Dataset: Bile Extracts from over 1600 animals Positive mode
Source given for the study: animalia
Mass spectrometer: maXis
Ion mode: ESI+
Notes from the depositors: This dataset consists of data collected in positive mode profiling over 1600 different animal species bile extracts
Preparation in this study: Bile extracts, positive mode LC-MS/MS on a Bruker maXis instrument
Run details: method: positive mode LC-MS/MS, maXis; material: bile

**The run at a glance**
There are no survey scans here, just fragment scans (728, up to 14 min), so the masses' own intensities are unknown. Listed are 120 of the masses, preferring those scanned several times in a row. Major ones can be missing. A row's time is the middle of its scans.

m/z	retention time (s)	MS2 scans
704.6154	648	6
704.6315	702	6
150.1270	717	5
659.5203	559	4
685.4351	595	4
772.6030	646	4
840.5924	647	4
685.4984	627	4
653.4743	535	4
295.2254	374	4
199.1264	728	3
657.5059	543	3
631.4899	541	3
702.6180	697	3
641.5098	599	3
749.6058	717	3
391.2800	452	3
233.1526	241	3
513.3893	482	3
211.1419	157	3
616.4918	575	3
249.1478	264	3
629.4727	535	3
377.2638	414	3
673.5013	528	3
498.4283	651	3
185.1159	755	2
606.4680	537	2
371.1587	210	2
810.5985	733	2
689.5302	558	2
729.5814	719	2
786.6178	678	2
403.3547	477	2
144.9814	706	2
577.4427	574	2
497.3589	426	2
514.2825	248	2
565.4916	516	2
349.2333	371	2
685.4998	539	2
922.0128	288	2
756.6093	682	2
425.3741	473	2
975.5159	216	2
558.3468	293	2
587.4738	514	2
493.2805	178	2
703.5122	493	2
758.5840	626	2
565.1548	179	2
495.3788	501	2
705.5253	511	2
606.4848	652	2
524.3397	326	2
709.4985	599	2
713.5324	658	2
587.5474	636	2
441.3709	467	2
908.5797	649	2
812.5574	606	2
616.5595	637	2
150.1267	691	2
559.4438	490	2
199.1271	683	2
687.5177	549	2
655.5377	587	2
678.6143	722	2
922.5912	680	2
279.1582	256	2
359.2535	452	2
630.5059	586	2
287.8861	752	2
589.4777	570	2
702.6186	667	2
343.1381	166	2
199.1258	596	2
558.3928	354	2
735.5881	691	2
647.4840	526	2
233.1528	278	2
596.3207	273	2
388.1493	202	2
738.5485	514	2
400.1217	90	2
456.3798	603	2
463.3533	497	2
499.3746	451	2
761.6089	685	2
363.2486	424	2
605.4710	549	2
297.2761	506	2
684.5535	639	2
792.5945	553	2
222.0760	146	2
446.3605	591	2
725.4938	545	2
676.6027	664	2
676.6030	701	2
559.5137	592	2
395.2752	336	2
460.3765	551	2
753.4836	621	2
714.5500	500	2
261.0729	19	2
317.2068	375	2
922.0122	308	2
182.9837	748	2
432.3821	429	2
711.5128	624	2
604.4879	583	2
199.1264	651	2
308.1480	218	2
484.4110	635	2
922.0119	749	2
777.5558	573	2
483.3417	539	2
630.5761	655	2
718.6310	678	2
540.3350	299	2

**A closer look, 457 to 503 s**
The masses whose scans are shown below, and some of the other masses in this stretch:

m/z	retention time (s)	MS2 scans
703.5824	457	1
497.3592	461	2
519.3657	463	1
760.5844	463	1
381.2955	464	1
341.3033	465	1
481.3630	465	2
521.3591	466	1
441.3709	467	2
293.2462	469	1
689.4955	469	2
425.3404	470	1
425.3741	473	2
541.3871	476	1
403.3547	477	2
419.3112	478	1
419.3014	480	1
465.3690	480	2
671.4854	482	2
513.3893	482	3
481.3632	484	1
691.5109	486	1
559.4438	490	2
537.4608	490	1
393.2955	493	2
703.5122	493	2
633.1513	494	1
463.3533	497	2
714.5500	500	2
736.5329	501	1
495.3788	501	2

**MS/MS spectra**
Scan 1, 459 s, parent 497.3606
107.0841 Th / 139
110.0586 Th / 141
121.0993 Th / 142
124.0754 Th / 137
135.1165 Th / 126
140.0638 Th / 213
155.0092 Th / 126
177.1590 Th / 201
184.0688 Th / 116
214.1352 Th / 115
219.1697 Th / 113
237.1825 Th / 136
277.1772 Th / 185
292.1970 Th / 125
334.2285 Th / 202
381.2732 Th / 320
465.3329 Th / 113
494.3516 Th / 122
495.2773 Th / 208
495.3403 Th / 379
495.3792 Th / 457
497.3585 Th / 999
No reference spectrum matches. No formula scored well. Neutral losses: CH4O to 465.3329. Small ions: 135.1165 C10H15+.

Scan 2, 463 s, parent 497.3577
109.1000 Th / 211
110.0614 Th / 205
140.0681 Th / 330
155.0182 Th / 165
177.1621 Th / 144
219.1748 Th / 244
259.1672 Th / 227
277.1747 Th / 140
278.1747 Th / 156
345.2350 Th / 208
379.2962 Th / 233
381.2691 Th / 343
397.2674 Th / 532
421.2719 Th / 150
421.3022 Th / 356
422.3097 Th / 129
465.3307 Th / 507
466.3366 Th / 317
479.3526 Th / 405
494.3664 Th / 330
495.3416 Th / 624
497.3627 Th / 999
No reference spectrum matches. No formula scored well. Neutral losses: CH4O to 465.3307.

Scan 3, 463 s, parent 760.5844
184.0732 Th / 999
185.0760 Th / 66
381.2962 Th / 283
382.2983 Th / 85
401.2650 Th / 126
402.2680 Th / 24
PC 34:1, C42H82NO8P, [M+H]+; phosphatidylcholine by its class-specific fragments.
Annotated peaks: m/z 381.2962 C23H41O4+; m/z 184.0732 C5H15NO4P+

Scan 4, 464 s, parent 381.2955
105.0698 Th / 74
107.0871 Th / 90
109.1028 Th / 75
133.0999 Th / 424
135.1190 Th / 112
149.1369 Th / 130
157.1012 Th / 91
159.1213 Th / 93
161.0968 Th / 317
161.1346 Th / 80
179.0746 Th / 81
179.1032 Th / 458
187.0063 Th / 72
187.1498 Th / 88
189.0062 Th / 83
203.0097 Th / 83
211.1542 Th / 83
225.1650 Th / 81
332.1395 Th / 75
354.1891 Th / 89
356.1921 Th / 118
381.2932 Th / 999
Ion formula C21H42NaO4+; adduct and structure open. Another ion of the same compound would help confirm this.

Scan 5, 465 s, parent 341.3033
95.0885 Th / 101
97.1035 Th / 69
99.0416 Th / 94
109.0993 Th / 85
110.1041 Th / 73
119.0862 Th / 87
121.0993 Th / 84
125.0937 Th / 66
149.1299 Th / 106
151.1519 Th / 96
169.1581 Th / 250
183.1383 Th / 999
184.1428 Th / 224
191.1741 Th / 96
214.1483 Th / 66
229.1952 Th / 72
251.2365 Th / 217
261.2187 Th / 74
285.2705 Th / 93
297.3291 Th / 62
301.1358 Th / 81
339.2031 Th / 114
Ion formula probably C21H41O3+.
Annotated peaks: m/z 261.2187 C18H29O+; m/z 251.2365 C17H31O+ (C4H10O2 lost); m/z 183.1383 C11H19O2+; m/z 169.1581 C11H21O+; m/z 119.0862 C9H11+

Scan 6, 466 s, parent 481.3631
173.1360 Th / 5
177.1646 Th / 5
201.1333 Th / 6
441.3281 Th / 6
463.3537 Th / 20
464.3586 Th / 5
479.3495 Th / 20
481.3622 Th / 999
Ion formula probably C30H50NaO3+. Another ion of the same compound would help confirm this.

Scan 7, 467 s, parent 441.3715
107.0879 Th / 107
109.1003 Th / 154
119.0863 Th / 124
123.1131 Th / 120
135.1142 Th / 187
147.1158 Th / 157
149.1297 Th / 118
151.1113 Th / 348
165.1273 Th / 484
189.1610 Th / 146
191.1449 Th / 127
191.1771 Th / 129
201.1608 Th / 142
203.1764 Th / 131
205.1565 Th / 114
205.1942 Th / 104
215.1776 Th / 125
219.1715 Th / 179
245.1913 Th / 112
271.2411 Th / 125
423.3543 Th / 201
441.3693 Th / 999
Ion formula C30H49O2+; adduct and structure open.

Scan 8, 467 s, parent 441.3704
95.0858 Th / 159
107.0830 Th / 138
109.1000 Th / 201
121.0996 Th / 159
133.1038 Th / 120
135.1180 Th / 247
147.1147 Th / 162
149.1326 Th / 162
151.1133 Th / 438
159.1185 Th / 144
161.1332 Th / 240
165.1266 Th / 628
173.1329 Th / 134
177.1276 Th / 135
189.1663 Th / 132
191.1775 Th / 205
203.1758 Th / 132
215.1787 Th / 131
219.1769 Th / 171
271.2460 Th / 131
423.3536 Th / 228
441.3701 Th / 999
Ion formula C30H49O2+; adduct and structure open. A better scan would help confirm this.

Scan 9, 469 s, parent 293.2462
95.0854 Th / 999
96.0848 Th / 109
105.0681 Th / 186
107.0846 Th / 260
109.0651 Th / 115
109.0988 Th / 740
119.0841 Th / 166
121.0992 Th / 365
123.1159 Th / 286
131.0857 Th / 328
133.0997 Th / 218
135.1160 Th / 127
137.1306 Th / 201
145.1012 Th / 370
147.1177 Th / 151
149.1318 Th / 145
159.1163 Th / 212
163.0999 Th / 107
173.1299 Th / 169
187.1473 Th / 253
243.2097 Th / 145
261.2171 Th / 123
Ion formula C19H33O2+; adduct and structure open.
Annotated peaks: m/z 243.2097 C18H27+; m/z 159.1163 C12H15+; m/z 149.1318 C11H17+; m/z 145.1012 C11H13+; m/z 135.1160 C10H15+; m/z 133.0997 C10H13+; m/z 131.0857 C10H11+; m/z 123.1159 C9H15+; m/z 119.0841 C9H11+; m/z 109.0651 C7H9O+; m/z 107.0846 C8H11+; m/z 95.0854 C7H11+

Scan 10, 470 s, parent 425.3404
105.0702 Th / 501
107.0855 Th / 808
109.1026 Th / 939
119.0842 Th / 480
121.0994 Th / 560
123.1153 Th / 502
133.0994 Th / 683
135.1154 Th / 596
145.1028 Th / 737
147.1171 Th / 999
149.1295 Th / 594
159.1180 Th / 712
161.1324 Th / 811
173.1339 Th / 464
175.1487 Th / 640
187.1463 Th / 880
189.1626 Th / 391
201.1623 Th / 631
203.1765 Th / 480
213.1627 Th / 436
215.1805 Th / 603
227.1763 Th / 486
Ion formula C29H45O2+; adduct and structure open. Class: Prenol lipids.
Annotated peaks: m/z 215.1805 C16H23+; m/z 213.1627 C16H21+; m/z 201.1623 C15H21+; m/z 189.1626 C14H21+; m/z 187.1463 C14H19+; m/z 175.1487 C13H19+; m/z 161.1324 C12H17+; m/z 147.1171 C11H15+; m/z 135.1154 C10H15+; m/z 123.1153 C9H15+; m/z 119.0842 C9H11+; m/z 107.0855 C8H11+; m/z 105.0702 C8H9+

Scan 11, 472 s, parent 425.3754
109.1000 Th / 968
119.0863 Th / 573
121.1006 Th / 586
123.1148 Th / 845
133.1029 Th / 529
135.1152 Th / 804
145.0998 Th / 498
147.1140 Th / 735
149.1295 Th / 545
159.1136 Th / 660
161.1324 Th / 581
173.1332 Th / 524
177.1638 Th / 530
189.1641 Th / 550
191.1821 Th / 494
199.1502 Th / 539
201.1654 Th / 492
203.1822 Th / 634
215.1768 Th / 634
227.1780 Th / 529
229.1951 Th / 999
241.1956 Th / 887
Ion formula C30H49O+; adduct and structure open.

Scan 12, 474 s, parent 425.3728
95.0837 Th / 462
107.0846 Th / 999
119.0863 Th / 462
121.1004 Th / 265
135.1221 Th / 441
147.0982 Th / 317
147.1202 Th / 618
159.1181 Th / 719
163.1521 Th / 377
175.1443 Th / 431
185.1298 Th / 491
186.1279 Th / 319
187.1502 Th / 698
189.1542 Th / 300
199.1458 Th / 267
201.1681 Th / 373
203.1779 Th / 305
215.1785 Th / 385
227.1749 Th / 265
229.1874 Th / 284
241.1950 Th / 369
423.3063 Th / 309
Ion formula C30H49O+; adduct and structure open. A better scan would help confirm this.

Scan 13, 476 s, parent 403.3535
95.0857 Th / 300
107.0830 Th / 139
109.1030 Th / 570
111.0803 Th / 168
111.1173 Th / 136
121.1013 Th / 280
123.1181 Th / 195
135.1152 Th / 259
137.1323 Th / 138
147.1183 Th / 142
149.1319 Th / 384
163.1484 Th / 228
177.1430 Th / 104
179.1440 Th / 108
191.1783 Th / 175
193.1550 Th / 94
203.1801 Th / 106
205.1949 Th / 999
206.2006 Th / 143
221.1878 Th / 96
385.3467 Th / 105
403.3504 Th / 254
Ion formula C27H47O2+; adduct and structure open.
Annotated peaks: m/z 385.3467 C27H45O+ (H2O lost); m/z 221.1878 C15H25O+; m/z 205.1949 C15H25+; m/z 203.1801 C15H23+; m/z 191.1783 C14H23+; m/z 163.1484 C12H19+; m/z 149.1319 C11H17+; m/z 137.1323 C10H17+; m/z 135.1152 C10H15+; m/z 121.1013 C9H13+; m/z 111.1173 C8H15+; m/z 111.0803 C7H11O+; m/z 95.0857 C7H11+

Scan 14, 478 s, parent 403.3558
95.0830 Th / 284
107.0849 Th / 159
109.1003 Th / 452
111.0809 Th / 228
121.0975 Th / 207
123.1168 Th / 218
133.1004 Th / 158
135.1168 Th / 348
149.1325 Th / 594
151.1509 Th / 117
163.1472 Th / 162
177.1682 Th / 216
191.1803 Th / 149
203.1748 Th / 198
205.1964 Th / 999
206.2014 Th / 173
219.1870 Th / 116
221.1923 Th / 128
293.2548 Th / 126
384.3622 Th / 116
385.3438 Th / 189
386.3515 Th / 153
Ion formula C27H47O2+; adduct and structure open.
Annotated peaks: m/z 385.3438 C27H45O+ (H2O lost); m/z 191.1803 C14H23+; m/z 163.1472 C12H19+; m/z 149.1325 C11H17+; m/z 135.1168 C10H15+; m/z 133.1004 C10H13+; m/z 123.1168 C9H15+; m/z 111.0809 C7H11O+; m/z 109.1003 C8H13+; m/z 107.0849 C8H11+
Ranked candidates for C27H46O2 [M+H]+: 0.11 26-hydroxycholesterol, CC(CO)CCCC(C)C1CCC2C3CC=C4CC(O)CCC4(C)C3CCC12C; 0.10 cholest-5-ene-3beta,24-diol, CC(C)C(O)CCC(C)C1CCC2C3CC=C4CC(O)CCC4(C)C3CCC12C; 0.05 25-Hydroxycholesterol, CC(CCCC(C)(C)O)C1CCC2C3CC=C4CC(O)CCC4(C)C3CCC12C; 0.74 none of these

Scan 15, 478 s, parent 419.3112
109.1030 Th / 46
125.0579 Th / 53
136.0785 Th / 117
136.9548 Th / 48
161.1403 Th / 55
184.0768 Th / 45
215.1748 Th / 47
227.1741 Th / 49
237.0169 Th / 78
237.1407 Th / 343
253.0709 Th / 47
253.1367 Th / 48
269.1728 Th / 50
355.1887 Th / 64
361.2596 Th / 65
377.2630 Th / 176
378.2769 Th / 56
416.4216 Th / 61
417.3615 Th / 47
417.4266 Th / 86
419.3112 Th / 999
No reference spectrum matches. No formula scored well. Neutral losses: C3H6 to 377.2630. Small ions: 161.1403 C6H17N4O+.

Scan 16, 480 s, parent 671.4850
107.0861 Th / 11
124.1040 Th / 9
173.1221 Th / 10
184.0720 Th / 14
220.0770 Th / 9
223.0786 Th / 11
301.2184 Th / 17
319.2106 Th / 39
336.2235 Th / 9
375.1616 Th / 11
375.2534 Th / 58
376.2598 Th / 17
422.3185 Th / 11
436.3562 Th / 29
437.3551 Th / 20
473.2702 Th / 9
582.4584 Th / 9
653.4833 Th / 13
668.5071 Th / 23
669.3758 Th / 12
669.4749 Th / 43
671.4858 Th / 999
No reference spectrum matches. No formula scored well. Small ions: 107.0861 C8H11+.

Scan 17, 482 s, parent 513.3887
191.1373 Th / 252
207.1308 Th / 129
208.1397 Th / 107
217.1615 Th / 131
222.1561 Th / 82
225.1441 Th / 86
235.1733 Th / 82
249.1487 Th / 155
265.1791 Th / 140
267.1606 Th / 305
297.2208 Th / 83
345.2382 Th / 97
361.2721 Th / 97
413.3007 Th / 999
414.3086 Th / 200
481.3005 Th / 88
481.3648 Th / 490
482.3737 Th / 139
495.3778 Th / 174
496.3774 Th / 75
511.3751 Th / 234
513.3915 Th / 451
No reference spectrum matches. Tentative formulas, best first: C28H53N2O6+ 0.85. Top candidate: [M+H]+ of C28H52N2O6. Under C28H53N2O6+: assigned ions: 495.3778 C28H51N2O5+, 481.3648 C27H49N2O5+, 345.2382 C17H33N2O5+, 265.1791 C16H25O3+, 249.1487 C15H21O3+, 225.1441 C8H21N2O5+, 191.1373 C8H19N2O3+. Neutral losses: H2O to 495.3778, CH4O to 481.3648.

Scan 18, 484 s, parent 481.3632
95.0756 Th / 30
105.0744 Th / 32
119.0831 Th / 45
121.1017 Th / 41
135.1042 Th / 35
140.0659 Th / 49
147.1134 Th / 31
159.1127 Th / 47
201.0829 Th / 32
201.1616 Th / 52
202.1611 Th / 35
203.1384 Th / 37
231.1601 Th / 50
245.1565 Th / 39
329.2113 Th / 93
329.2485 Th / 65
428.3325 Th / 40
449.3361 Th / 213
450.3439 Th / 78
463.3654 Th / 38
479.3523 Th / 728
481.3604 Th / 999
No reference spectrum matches. No formula scored well. Neutral losses: CH4O to 449.3361. Small ions: 121.1017 C9H13+.

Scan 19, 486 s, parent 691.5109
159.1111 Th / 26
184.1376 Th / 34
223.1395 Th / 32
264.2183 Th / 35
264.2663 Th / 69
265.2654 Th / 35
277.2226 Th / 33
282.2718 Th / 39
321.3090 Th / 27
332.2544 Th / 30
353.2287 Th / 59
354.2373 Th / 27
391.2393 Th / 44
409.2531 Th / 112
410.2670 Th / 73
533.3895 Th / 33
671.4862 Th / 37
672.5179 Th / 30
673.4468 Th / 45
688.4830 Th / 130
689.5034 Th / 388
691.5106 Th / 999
Ion formula probably C39H72NaO8+. A better scan would help confirm this.

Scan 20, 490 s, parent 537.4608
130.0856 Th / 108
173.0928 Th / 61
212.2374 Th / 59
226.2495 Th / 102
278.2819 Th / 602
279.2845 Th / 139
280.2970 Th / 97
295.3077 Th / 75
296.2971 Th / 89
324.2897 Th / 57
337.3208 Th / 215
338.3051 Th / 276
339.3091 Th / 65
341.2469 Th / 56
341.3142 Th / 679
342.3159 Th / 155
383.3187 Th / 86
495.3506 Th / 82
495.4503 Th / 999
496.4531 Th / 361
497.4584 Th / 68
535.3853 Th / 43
Likely formula C32H60N2O4 ([M+H]+, ion C32H61N2O4+). Class: Carboxylic acids and derivatives. Another ion of the same compound would help confirm this.
Annotated peaks: m/z 495.4503 C30H59N2O3+ (C2H2O lost); m/z 341.3142 C20H41N2O2+; m/z 338.3051 C21H40NO2+; m/z 337.3208 C21H41N2O+; m/z 324.2897 C20H38NO2+; m/z 295.3077 C19H39N2+; m/z 280.2970 C19H38N+; m/z 278.2819 C19H36N+; m/z 212.2374 C14H30N+; m/z 173.0928 C7H13N2O3+; m/z 130.0856 C6H12NO2+

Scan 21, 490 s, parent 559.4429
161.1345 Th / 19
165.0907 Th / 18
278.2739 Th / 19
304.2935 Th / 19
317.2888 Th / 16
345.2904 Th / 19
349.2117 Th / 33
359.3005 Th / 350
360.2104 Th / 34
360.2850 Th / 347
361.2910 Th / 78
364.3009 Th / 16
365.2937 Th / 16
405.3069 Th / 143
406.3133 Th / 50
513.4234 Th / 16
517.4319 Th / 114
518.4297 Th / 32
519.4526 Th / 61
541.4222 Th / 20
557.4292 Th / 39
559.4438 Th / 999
Appears at about the same time as scan 20, and together they fit one molecule, C32H60N2O4, as [M+H]+ there and [M+Na]+ here. That would make the ion C32H60N2NaO4+.
Annotated peaks: m/z 559.4438 C32H60N2NaO4+ (precursor); m/z 519.4526 C32H59N2O3+ (HNaO lost); m/z 517.4319 C30H58N2NaO3+ (C2H2O lost); m/z 360.2850 C21H39NNaO2+; m/z 359.3005 C21H40N2NaO+; m/z 345.2904 C22H37N2O+; m/z 165.0907 C10H13O2+

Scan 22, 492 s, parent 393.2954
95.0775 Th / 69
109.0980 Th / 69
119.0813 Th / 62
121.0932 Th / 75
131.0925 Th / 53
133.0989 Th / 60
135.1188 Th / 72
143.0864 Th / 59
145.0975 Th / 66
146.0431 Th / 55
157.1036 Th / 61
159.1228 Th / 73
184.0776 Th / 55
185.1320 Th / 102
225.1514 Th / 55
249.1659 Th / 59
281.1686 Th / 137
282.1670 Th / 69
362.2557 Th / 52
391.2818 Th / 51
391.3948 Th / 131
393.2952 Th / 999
Ion formula probably C22H42NaO4+. A better scan would help confirm this.

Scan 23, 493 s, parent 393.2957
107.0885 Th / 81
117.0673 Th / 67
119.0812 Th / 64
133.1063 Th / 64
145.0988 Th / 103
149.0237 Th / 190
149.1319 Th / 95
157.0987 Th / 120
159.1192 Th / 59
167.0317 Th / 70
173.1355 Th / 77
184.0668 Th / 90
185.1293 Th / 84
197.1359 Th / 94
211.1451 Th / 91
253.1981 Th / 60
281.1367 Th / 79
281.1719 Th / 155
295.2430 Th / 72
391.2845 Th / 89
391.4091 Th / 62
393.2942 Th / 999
Ion formula probably C22H42NaO4+. A better scan would help confirm this.

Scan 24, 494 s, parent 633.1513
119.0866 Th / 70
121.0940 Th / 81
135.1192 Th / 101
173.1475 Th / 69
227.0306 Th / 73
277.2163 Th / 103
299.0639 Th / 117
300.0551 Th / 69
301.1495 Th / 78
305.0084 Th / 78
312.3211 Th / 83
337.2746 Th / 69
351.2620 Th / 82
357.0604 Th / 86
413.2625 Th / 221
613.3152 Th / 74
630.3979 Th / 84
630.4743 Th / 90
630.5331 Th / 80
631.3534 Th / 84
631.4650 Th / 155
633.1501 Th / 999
Likely siloxane background ion. A better scan would help confirm this.

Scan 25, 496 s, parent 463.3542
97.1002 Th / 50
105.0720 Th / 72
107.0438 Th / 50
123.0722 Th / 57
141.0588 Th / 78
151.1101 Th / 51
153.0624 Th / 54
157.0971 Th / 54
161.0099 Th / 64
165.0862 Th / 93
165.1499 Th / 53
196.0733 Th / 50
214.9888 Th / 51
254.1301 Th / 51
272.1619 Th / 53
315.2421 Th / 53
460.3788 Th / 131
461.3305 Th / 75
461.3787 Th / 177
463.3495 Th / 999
Ion formula probably C30H48NaO2+. Another ion of the same compound would help confirm this.

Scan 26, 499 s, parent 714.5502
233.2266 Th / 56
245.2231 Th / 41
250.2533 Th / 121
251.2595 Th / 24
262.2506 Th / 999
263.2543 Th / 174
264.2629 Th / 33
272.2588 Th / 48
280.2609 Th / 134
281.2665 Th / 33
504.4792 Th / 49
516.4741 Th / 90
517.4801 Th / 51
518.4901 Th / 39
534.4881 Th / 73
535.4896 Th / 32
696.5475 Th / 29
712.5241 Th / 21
Tentatively the lipid HexCer 34:2;O3 (C40H75NO9, [M+H]+).
Annotated peaks: m/z 534.4881 C34H64NO3+; m/z 517.4801 C31H65O5+; m/z 516.4741 C34H62NO2+; m/z 504.4792 C33H62NO2+; m/z 280.2609 C18H34NO+; m/z 272.2588 C16H34NO2+; m/z 262.2506 C18H32N+; m/z 250.2533 C17H32N+; m/z 233.2266 C17H29+

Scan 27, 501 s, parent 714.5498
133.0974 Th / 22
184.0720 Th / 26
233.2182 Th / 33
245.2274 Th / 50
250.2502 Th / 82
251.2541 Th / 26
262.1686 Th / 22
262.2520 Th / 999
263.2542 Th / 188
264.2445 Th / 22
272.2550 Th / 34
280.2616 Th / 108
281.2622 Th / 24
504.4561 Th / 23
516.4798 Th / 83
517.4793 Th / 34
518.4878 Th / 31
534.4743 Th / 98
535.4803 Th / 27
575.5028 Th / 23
Tentatively the lipid HexCer 34:2;O3 (C40H75NO9, [M+H]+).
Annotated peaks: m/z 534.4743 C30H64NO6+; m/z 516.4798 C34H62NO2+; m/z 280.2616 C18H34NO+; m/z 262.2520 C18H32N+; m/z 250.2502 C17H32N+; m/z 245.2274 C18H29+

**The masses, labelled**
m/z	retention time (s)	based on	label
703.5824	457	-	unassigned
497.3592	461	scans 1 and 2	unassigned
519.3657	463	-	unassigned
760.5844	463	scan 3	PC 34:1, C42H82NO8P [M+H]+
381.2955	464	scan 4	probably C21H42NaO4+
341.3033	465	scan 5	tentatively C21H41O3+
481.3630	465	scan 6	tentatively C30H50NaO3+
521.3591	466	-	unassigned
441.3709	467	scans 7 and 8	probably C30H49O2+
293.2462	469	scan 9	C19H33O2+
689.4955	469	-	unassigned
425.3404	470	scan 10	C29H45O2+
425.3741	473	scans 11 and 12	probably C30H49O+
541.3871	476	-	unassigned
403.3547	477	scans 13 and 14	C27H47O2+
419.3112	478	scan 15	unassigned
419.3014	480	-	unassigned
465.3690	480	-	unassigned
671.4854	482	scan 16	unassigned
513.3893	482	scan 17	unassigned
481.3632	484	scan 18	unassigned
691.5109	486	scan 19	tentatively C39H72NaO8+
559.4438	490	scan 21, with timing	probably [M+Na]+ of the molecule that gives 537.4608 (C32H60N2O4)
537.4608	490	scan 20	probably C32H60N2O4 [M+H]+
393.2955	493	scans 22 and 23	tentatively C22H42NaO4+
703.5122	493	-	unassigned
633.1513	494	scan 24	probably a siloxane background ion
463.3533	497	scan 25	tentatively C30H48NaO2+
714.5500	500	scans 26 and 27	tentatively HexCer 34:2;O3, C40H75NO9 [M+H]+
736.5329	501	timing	probably [M+Na]+ of the molecule that gives 714.5500 (tentatively HexCer 34:2;O3)
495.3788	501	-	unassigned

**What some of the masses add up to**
- At 490 s, 2 masses probably come from one molecule, C32H60N2O4: 537.4608 [M+H]+ and 559.4438 [M+Na]+.
- At 500 s, 2 masses probably come from one molecule, tentatively HexCer 34:2;O3 (C40H75NO9): 714.5500 [M+H]+ and 736.5329 [M+Na]+.